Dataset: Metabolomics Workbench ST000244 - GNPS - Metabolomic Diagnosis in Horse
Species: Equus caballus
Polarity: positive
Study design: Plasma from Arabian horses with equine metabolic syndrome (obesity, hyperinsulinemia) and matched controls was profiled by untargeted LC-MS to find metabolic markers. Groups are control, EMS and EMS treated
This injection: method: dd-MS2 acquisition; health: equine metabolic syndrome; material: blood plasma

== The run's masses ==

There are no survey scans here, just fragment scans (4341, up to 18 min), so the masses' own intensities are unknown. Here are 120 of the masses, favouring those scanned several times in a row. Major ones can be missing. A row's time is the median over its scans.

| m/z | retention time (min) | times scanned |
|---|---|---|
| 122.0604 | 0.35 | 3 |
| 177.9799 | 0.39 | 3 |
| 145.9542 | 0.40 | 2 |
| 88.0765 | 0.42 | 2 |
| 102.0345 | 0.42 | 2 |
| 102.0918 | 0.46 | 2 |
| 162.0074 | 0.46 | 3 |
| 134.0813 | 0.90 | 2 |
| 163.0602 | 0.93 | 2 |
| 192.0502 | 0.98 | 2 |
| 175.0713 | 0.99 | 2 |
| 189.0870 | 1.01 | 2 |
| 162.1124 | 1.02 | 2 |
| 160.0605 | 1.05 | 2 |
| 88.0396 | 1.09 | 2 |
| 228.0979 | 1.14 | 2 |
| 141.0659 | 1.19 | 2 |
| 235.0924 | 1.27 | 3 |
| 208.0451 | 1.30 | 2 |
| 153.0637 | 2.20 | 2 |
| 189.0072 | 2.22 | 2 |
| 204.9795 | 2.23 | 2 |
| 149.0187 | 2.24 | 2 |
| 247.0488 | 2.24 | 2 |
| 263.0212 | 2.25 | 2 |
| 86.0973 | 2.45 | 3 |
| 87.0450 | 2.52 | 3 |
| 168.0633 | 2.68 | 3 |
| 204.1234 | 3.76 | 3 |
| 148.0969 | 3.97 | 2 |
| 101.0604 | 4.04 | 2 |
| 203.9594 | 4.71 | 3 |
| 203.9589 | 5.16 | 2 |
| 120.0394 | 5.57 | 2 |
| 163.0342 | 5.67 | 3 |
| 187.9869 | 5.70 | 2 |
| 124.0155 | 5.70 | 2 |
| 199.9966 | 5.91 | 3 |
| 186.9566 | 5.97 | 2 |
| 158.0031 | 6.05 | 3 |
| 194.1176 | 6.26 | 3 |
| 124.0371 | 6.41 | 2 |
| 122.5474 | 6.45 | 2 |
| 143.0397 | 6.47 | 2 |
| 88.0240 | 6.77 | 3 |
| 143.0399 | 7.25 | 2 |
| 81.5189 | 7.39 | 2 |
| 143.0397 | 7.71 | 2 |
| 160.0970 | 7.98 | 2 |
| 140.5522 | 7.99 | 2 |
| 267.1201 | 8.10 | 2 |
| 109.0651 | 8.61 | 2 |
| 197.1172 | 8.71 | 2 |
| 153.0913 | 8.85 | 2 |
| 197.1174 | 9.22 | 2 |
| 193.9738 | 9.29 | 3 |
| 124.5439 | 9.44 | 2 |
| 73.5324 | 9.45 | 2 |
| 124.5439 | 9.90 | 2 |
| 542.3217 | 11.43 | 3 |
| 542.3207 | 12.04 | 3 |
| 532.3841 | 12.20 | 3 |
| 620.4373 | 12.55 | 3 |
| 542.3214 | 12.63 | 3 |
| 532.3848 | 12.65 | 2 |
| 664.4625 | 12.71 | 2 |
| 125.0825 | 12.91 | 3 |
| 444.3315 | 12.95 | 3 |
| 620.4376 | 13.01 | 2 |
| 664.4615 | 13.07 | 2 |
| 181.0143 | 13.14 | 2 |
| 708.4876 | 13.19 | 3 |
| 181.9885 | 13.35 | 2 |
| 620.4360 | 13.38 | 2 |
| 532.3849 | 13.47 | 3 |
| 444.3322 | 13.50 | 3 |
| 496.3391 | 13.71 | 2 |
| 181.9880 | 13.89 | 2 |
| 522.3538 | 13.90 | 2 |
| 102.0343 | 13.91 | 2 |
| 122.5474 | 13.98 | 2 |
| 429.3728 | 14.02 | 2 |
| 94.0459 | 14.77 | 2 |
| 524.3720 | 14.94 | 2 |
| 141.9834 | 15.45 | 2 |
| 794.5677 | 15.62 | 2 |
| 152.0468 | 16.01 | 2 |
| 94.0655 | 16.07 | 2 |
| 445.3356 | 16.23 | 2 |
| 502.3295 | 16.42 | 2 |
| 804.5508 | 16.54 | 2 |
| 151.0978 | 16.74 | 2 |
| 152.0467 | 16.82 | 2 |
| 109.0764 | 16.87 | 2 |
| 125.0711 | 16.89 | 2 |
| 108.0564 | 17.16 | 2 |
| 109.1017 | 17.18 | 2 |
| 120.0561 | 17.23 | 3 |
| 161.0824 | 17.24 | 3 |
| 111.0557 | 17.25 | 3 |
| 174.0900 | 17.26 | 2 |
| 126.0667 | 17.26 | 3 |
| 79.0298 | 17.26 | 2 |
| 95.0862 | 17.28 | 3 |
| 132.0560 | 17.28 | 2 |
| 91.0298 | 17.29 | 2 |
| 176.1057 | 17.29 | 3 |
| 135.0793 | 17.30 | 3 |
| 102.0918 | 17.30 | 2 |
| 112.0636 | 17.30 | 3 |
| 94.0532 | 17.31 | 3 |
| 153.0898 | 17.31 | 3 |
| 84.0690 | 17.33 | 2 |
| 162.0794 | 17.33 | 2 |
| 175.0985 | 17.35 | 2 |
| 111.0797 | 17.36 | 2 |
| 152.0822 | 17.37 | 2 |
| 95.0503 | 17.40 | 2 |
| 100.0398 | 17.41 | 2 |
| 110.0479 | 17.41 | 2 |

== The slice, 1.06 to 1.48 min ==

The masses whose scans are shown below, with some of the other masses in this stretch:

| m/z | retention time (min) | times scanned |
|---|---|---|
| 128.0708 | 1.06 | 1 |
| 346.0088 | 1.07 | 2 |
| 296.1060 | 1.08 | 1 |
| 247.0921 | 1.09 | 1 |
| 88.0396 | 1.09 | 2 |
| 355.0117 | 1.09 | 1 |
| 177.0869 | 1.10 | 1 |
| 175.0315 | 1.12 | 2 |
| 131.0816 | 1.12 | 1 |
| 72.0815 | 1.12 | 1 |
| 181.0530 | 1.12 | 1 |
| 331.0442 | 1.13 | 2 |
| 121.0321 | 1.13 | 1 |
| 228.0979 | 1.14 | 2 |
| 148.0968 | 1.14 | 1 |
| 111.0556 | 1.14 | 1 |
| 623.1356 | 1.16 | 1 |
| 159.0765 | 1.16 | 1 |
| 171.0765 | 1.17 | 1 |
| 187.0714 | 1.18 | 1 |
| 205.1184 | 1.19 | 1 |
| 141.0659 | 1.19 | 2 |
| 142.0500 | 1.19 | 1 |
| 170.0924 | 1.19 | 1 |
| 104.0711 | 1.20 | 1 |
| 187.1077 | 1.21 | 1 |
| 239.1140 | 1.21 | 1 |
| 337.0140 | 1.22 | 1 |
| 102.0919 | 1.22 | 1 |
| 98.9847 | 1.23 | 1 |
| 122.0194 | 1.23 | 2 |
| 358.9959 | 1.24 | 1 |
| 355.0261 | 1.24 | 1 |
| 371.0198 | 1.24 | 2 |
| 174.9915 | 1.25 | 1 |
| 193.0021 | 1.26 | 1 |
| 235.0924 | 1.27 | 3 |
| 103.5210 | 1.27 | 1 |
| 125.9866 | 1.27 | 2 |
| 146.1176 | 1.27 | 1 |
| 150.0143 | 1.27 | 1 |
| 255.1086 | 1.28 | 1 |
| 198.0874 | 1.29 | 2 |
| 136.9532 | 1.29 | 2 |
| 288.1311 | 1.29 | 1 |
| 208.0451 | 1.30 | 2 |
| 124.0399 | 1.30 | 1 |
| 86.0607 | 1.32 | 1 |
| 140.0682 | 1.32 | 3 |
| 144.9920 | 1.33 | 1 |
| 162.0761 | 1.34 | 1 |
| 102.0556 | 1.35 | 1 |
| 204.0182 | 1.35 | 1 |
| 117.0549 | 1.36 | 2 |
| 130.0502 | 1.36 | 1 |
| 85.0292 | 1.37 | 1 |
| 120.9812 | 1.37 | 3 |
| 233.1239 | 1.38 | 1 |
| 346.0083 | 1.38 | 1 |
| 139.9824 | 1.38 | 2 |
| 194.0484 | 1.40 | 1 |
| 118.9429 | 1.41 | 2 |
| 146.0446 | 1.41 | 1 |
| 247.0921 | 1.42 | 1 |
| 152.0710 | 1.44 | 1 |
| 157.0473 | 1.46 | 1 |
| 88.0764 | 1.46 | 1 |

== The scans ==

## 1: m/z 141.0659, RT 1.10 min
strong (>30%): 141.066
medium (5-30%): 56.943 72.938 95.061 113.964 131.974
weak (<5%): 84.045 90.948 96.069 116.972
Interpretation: Ion formula probably C6H9N2O2+.

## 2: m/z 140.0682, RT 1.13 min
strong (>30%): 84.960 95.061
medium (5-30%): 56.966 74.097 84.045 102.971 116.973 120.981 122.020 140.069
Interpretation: Fragments with one fitting formula: 95.061 C5H7N2+, 84.045 C4H6NO+. Formula: undetermined. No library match.

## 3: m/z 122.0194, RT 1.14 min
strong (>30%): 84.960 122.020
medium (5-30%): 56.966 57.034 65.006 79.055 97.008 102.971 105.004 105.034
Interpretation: Formula: undetermined. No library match.

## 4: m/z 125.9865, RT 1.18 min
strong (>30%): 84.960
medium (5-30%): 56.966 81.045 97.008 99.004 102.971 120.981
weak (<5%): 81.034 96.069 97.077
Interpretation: Likely inorganic or metal-containing ion.

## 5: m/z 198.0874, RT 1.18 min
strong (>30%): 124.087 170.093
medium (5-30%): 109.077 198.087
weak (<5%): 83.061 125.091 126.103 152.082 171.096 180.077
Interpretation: Ion C8H12N3O3+, likely [M+H]+ of C8H11N3O3; structure open.
Peak formulas, by exact mass:
109.077 C6H9N2+
124.087 C6H10N3+
170.093 C7H12N3O2+
198.087 C8H12N3O3+ precursor

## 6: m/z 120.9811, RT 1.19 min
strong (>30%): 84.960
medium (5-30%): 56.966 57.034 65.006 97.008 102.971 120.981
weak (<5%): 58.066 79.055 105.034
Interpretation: Likely inorganic or metal-containing ion.

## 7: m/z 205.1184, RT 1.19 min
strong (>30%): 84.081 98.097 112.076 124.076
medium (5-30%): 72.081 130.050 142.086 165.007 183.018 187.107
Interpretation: Ion C8H17N2O4+, likely [M+H]+ of C8H16N2O4; structure open.
Chance of each structure for C8H16N2O4 [M+H]+:
NCCCNC(CCC(=O)O)C(=O)O, p=10%
2-(4-aminobutylamino)butanedioic acid, NCCCCNC(CC(=O)O)C(=O)O, p=3%
none of these, p=87%
Peak formulas, by exact mass:
72.081 C4H10N+
84.081 C5H10N+
98.097 C6H12N+
112.076 C6H10NO+
124.076 C7H10NO+
130.050 C5H8NO3+
142.086 C7H12NO2+
187.107 C8H15N2O3+

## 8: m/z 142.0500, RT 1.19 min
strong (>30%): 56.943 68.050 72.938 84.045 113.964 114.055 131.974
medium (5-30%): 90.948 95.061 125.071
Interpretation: The ion is C6H8NO3+. This ion alone may not settle the call. Some main peaks are unassigned, so the spectrum may be mixed.

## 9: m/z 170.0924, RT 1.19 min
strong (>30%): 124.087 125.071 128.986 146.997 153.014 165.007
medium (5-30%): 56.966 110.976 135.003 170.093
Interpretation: Ion C7H12N3O2+, likely [M+H]+ of C7H11N3O2; structure open. Some main peaks are unassigned, so the spectrum may be mixed.

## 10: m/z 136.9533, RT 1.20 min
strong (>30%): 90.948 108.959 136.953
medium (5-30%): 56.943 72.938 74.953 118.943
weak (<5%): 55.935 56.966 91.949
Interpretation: Likely inorganic or metal-containing ion.

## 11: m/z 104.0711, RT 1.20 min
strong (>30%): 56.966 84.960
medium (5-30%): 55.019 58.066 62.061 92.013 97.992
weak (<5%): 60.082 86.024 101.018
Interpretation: Ion C4H10NO2+, likely [M+H]+ of C4H9NO2; structure open. Some main peaks are unassigned, so the spectrum may be mixed.

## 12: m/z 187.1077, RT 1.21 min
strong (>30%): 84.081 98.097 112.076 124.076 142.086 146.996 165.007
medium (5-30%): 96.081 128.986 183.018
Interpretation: Comes out with scan 7, and the two masses fit one molecule, C8H16N2O4, as [M+H]+ there and [M+H-H2O]+ here. That would make the ion C8H15N2O3+.
Chance of each structure:
CML - carboxymethyl lysine, NC(CCCCNCC(=O)O)C(=O)O as [M+H-H2O]+, p=10%
2-(3-amino-2-oxoazepan-1-yl)acetic acid, NC1CCCCN(CC(=O)O)C1=O as [M+H]+, p=5%
N-(1-Carboxymethyl)-lysine, NCCCCC(NCC(=O)O)C(=O)O as [M+H-H2O]+, p=3%
none of these, p=82%
Peak formulas, by exact mass:
84.081 C5H10N+
96.081 C6H10N+
98.097 C6H12N+
112.076 C6H10NO+
124.076 C7H10NO+
142.086 C7H12NO2+

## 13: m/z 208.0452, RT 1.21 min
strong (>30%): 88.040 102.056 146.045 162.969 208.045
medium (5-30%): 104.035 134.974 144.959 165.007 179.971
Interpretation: The ion is C6H10NO7+. Likely class: Carboxylic acids and derivatives.
Chance of each structure for C6H10NO7 [M]+:
tris(carboxymethyl)-hydroxyazanium, O=C(O)C[N+](O)(CC(=O)O)CC(=O)O, p=44%
none of these, p=56%
Peak formulas, by exact mass:
88.040 C3H6NO2+
102.056 C4H8NO2+
104.035 C3H6NO3+
146.045 C5H8NO4+
208.045 C6H10NO7+ precursor

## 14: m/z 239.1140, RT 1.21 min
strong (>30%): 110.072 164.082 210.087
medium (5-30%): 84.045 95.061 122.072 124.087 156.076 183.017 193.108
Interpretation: Tentatively O=C(NC(Cc1cnc[nH]1)C(=O)O)C1CNC1 (C10H14N4O3, [M+H]+). Likely class: Carboxylic acids and derivatives.
Chance of each structure for C10H14N4O3 [M+H]+:
O=C(NC(Cc1cnc[nH]1)C(=O)O)C1CNC1, p=61%
none of these, p=39%
Peak formulas, by exact mass:
84.045 C4H6NO+
95.061 C5H7N2+
110.072 C5H8N3+
122.072 C6H8N3+
124.087 C6H10N3+
164.082 C8H10N3O+
193.108 C9H13N4O+
210.087 C9H12N3O3+

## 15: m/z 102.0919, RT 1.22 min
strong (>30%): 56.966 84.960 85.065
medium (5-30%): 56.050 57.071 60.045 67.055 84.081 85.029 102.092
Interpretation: Ion formula probably C5H12NO+. This ion alone may not settle the call. Some main peaks are unassigned, so the spectrum may be mixed.

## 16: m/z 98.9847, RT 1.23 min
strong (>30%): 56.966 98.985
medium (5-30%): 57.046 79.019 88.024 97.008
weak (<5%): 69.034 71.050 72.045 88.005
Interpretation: Ion formula probably C2H4KO2+. This spectrum alone may not be enough to confirm it. Some main peaks are unassigned, so the spectrum may be mixed.

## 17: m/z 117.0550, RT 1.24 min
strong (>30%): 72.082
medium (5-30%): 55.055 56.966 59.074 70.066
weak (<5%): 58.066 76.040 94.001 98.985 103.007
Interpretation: Ion formula probably C5H9O3+. This ion alone may not settle the call. Some main peaks are unassigned, so the spectrum may be mixed.

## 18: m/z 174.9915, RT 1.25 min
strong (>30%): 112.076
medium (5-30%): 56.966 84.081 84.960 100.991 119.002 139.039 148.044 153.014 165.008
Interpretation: Precursor loses C2H2O3 to 100.991. Formula: undetermined. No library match.

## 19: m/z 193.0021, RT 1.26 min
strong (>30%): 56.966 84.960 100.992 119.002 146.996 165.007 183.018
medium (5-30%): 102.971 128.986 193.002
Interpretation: Probably not a sample metabolite as such: calcium adduct ion, CaC4H9O6+.

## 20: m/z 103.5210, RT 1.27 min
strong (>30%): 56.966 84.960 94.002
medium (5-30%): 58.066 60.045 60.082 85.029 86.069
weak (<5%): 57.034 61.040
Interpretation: Formula: undetermined. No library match.

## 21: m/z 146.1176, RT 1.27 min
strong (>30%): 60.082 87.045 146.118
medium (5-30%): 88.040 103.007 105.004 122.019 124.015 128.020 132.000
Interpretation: The ion is C7H16NO2+. A better scan would help confirm this.
Peak formulas, by exact mass:
60.082 C3H10N+
87.045 C4H7O2+
88.040 C3H6NO2+
146.118 C7H16NO2+ precursor

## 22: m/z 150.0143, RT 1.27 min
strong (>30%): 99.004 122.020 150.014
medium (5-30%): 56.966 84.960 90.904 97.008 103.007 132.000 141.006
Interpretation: Likely inorganic or metal-containing ion. A better scan would help confirm this.

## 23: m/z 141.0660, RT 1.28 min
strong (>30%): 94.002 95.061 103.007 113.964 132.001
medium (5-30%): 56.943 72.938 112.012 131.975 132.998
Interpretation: Ion C6H9N2O2+, likely [M+H]+ of C6H8N2O2; structure open. Some main peaks are unassigned, so the spectrum may be mixed.

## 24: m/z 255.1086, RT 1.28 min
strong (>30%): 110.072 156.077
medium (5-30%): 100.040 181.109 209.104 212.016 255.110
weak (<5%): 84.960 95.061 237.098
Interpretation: Ion C10H15N4O4+, likely [M+H]+ of C10H14N4O4; structure open.
Chance of each structure for C10H14N4O4 [M+H]+:
O=CNCCC(=O)NC(Cc1cnc[nH]1)C(=O)O (in silico), p=18%
none of these, p=82%
Peak formulas, by exact mass:
100.040 C4H6NO2+
110.072 C5H8N3+
156.077 C6H10N3O2+
181.109 C8H13N4O+
209.104 C9H13N4O2+
255.110 C10H15N4O4+ precursor

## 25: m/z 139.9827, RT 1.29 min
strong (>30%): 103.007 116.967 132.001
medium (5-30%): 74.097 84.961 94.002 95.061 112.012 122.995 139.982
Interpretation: Likely inorganic or metal-containing ion. A better scan would help confirm this.

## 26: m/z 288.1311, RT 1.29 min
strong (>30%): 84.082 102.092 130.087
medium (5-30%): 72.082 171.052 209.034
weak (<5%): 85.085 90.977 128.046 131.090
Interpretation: Fragments with one fitting formula: 102.092 C5H12NO+, 84.082 C5H10N+, 72.082 C4H10N+. Formula: undetermined. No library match.

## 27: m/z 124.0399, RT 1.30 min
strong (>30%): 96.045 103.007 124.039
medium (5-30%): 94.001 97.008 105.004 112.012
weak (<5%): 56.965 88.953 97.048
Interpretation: The ion is C6H6NO2+.

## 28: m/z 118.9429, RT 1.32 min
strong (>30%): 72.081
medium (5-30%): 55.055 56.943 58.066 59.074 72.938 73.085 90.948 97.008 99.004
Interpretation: Probably not a sample metabolite as such: iron adduct ion, FeCH3O3+.

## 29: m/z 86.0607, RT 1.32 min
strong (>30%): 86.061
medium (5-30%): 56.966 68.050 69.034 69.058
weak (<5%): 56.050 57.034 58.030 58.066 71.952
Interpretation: Ion C4H8NO+, likely [M+H]+ of C4H7NO; structure open.
Peak formulas, by exact mass:
56.050 C3H6N+
57.034 C3H5O+
58.030 C2H4NO+
58.066 C3H8N+
68.050 C4H6N+
69.034 C4H5O+
86.061 C4H8NO+ precursor

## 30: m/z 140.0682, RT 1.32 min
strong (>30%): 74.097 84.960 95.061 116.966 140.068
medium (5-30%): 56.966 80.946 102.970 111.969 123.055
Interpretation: The ion is C5H11NNaO2+. This ion alone may not settle the call. Some main peaks are unassigned, so the spectrum may be mixed.

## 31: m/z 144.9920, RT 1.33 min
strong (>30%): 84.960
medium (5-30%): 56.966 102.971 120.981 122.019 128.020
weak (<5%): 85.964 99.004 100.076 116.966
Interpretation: Likely inorganic or metal-containing ion.

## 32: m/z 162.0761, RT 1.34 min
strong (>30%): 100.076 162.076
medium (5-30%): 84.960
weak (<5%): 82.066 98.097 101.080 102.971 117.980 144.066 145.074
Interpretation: The ion is C6H12NO4+.
Peak formulas, by exact mass:
100.076 C5H10NO+
144.066 C6H10NO3+
162.076 C6H12NO4+ precursor

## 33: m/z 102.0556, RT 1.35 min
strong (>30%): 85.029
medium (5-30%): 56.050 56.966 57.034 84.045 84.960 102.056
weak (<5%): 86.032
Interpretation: The ion is C4H8NO2+.
Peak formulas, by exact mass:
56.050 C3H6N+
57.034 C3H5O+
84.045 C4H6NO+
85.029 C4H5O2+
102.056 C4H8NO2+ precursor

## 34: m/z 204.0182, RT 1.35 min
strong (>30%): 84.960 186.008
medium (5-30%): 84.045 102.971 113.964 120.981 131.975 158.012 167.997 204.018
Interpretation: Probably not a sample metabolite as such: calcium adduct ion, CaC5H10NO5+.

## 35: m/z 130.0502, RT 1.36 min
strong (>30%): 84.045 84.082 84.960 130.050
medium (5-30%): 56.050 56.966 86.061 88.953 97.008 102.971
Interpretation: Ion formula probably C5H8NO3+.

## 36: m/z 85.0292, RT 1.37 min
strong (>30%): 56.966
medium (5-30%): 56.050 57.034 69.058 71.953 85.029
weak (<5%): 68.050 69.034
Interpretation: Ion formula probably C4H5O2+.

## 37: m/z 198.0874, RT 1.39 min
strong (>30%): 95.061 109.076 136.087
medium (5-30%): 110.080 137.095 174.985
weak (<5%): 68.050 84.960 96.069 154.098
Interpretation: Ion C8H12N3O3+, likely [M+H]+ of C8H11N3O3; structure open.
Peak formulas, by exact mass:
68.050 C4H6N+
95.061 C5H7N2+
109.076 C6H9N2+
136.087 C7H10N3+
137.095 C7H11N3+•

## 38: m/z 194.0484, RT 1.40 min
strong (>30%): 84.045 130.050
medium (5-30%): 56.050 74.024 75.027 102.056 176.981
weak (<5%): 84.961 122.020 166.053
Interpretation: Ion C6H12NO4S+, likely [M+H]+ of C6H11NO4S; structure open.
Peak formulas, by exact mass:
56.050 C3H6N+
74.024 C2H4NO2+
84.045 C4H6NO+
102.056 C4H8NO2+
130.050 C5H8NO3+

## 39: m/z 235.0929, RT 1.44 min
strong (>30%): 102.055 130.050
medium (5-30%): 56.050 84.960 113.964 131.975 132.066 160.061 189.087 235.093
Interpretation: Ion C8H15N2O6+, likely [M+H]+ of C8H14N2O6; structure open.
Chance of each structure for C8H14N2O6 [M+H]+:
Ethylenediaminetriacetic acid, O=C(O)CNCCN(CC(=O)O)CC(=O)O, p=32%
NC(CCC(=O)NC(CO)C(=O)O)C(=O)O, p=6%
none of these, p=62%
Peak formulas, by exact mass:
56.050 C3H6N+
102.055 C4H8NO2+
130.050 C5H8NO3+
132.066 C5H10NO3+
160.061 C6H10NO4+
189.087 C7H13N2O4+
235.093 C8H15N2O6+ precursor

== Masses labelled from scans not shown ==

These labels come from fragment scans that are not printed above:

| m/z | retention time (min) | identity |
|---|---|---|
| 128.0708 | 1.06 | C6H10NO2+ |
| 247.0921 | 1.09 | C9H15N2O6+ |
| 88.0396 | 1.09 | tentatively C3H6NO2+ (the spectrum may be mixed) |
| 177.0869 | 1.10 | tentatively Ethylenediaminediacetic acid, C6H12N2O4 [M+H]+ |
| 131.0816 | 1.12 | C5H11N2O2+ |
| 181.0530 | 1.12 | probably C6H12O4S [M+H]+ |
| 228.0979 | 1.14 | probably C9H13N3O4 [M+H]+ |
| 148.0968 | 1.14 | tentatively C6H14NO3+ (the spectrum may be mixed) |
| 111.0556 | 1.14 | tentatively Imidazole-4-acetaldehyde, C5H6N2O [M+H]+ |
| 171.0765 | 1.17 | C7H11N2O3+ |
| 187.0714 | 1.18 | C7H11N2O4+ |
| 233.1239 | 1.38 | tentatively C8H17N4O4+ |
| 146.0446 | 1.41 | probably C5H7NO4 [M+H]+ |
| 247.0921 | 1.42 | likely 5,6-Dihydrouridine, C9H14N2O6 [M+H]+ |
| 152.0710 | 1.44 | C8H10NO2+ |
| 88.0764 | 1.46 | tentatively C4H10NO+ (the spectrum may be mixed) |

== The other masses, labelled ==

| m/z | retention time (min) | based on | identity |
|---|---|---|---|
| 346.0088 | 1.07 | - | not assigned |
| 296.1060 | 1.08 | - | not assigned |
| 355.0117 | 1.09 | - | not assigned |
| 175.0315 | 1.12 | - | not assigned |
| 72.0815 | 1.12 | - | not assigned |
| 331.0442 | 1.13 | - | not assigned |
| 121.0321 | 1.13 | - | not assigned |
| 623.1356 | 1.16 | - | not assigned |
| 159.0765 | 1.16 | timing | probably [M+H-H2O]+ of the molecule that gives 177.0869 (tentatively Ethylenediaminediacetic acid) |
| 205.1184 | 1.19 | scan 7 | probably C8H16N2O4 [M+H]+ |
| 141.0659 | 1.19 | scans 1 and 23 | probably C6H8N2O2 [M+H]+ (the spectrum may be mixed) |
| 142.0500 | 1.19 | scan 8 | probably C6H8NO3+ (the spectrum may be mixed) |
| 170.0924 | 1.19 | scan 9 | probably C7H11N3O2 [M+H]+ (the spectrum may be mixed) |
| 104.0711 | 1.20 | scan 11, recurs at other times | probably C4H9NO2 [M+H]+ (the spectrum may be mixed) (perhaps background, or a peak's tail) |
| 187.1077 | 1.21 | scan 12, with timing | probably [M+H-H2O]+ of the molecule that gives 205.1184 (C8H16N2O4) |
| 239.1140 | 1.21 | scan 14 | tentatively O=C(NC(Cc1cnc[nH]1)C(=O)O)C1CNC1, C10H14N4O3 [M+H]+ |
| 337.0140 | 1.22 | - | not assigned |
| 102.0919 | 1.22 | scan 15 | tentatively C5H12NO+ (the spectrum may be mixed) |
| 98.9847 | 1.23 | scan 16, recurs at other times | tentatively C2H4KO2+ (the spectrum may be mixed) (perhaps background, or a peak's tail) |
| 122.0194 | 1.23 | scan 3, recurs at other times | not assigned (perhaps background, or a peak's tail) |
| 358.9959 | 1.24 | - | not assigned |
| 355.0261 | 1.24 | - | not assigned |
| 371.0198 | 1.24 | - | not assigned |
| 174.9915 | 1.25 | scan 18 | not assigned |
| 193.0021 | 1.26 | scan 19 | probably a calcium adduct ion |
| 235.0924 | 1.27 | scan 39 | probably C8H14N2O6 [M+H]+ |
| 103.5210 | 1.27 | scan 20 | not assigned |
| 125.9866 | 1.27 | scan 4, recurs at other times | probably an inorganic or metal-containing ion (perhaps background, or a peak's tail) |
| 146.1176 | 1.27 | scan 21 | probably C7H16NO2+ |
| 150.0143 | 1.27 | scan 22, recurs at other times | probably an inorganic or metal-containing ion (perhaps background, or a peak's tail) |
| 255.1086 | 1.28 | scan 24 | probably C10H14N4O4 [M+H]+ |
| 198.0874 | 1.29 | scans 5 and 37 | probably C8H11N3O3 [M+H]+ |
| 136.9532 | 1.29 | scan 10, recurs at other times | probably an inorganic or metal-containing ion (perhaps background, or a peak's tail) |
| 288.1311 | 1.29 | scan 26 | not assigned |
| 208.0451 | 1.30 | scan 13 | C6H10NO7+ |
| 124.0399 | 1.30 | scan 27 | probably C6H6NO2+ |
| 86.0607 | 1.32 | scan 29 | probably C4H7NO [M+H]+ |
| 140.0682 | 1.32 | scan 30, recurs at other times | probably C5H11NNaO2+ (the spectrum may be mixed) (perhaps background, or a peak's tail) |
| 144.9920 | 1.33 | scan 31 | probably an inorganic or metal-containing ion |
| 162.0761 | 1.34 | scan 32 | C6H12NO4+ |
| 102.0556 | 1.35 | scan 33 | C4H8NO2+ |
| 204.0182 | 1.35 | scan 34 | probably a calcium adduct ion |
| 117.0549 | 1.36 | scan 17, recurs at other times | tentatively C5H9O3+ (the spectrum may be mixed) (perhaps background, or a peak's tail) |
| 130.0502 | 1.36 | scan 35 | tentatively C5H8NO3+ |
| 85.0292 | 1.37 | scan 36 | tentatively C4H5O2+ |
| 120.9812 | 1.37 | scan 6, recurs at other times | probably an inorganic or metal-containing ion (perhaps background, or a peak's tail) |
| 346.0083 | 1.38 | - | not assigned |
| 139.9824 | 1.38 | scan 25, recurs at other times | probably an inorganic or metal-containing ion (perhaps background, or a peak's tail) |
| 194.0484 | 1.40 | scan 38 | probably C6H11NO4S [M+H]+ |
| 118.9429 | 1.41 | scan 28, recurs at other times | probably an iron adduct ion (perhaps background, or a peak's tail) |
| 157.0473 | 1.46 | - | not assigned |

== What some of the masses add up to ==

- At 1.10 min, 2 masses probably come from one molecule, tentatively Ethylenediaminediacetic acid (C6H12N2O4): 177.0869 [M+H]+ and 159.0765 [M+H-H2O]+.
- At 1.19 min, 2 masses probably come from one molecule, C8H16N2O4: 205.1184 [M+H]+ and 187.1077 [M+H-H2O]+.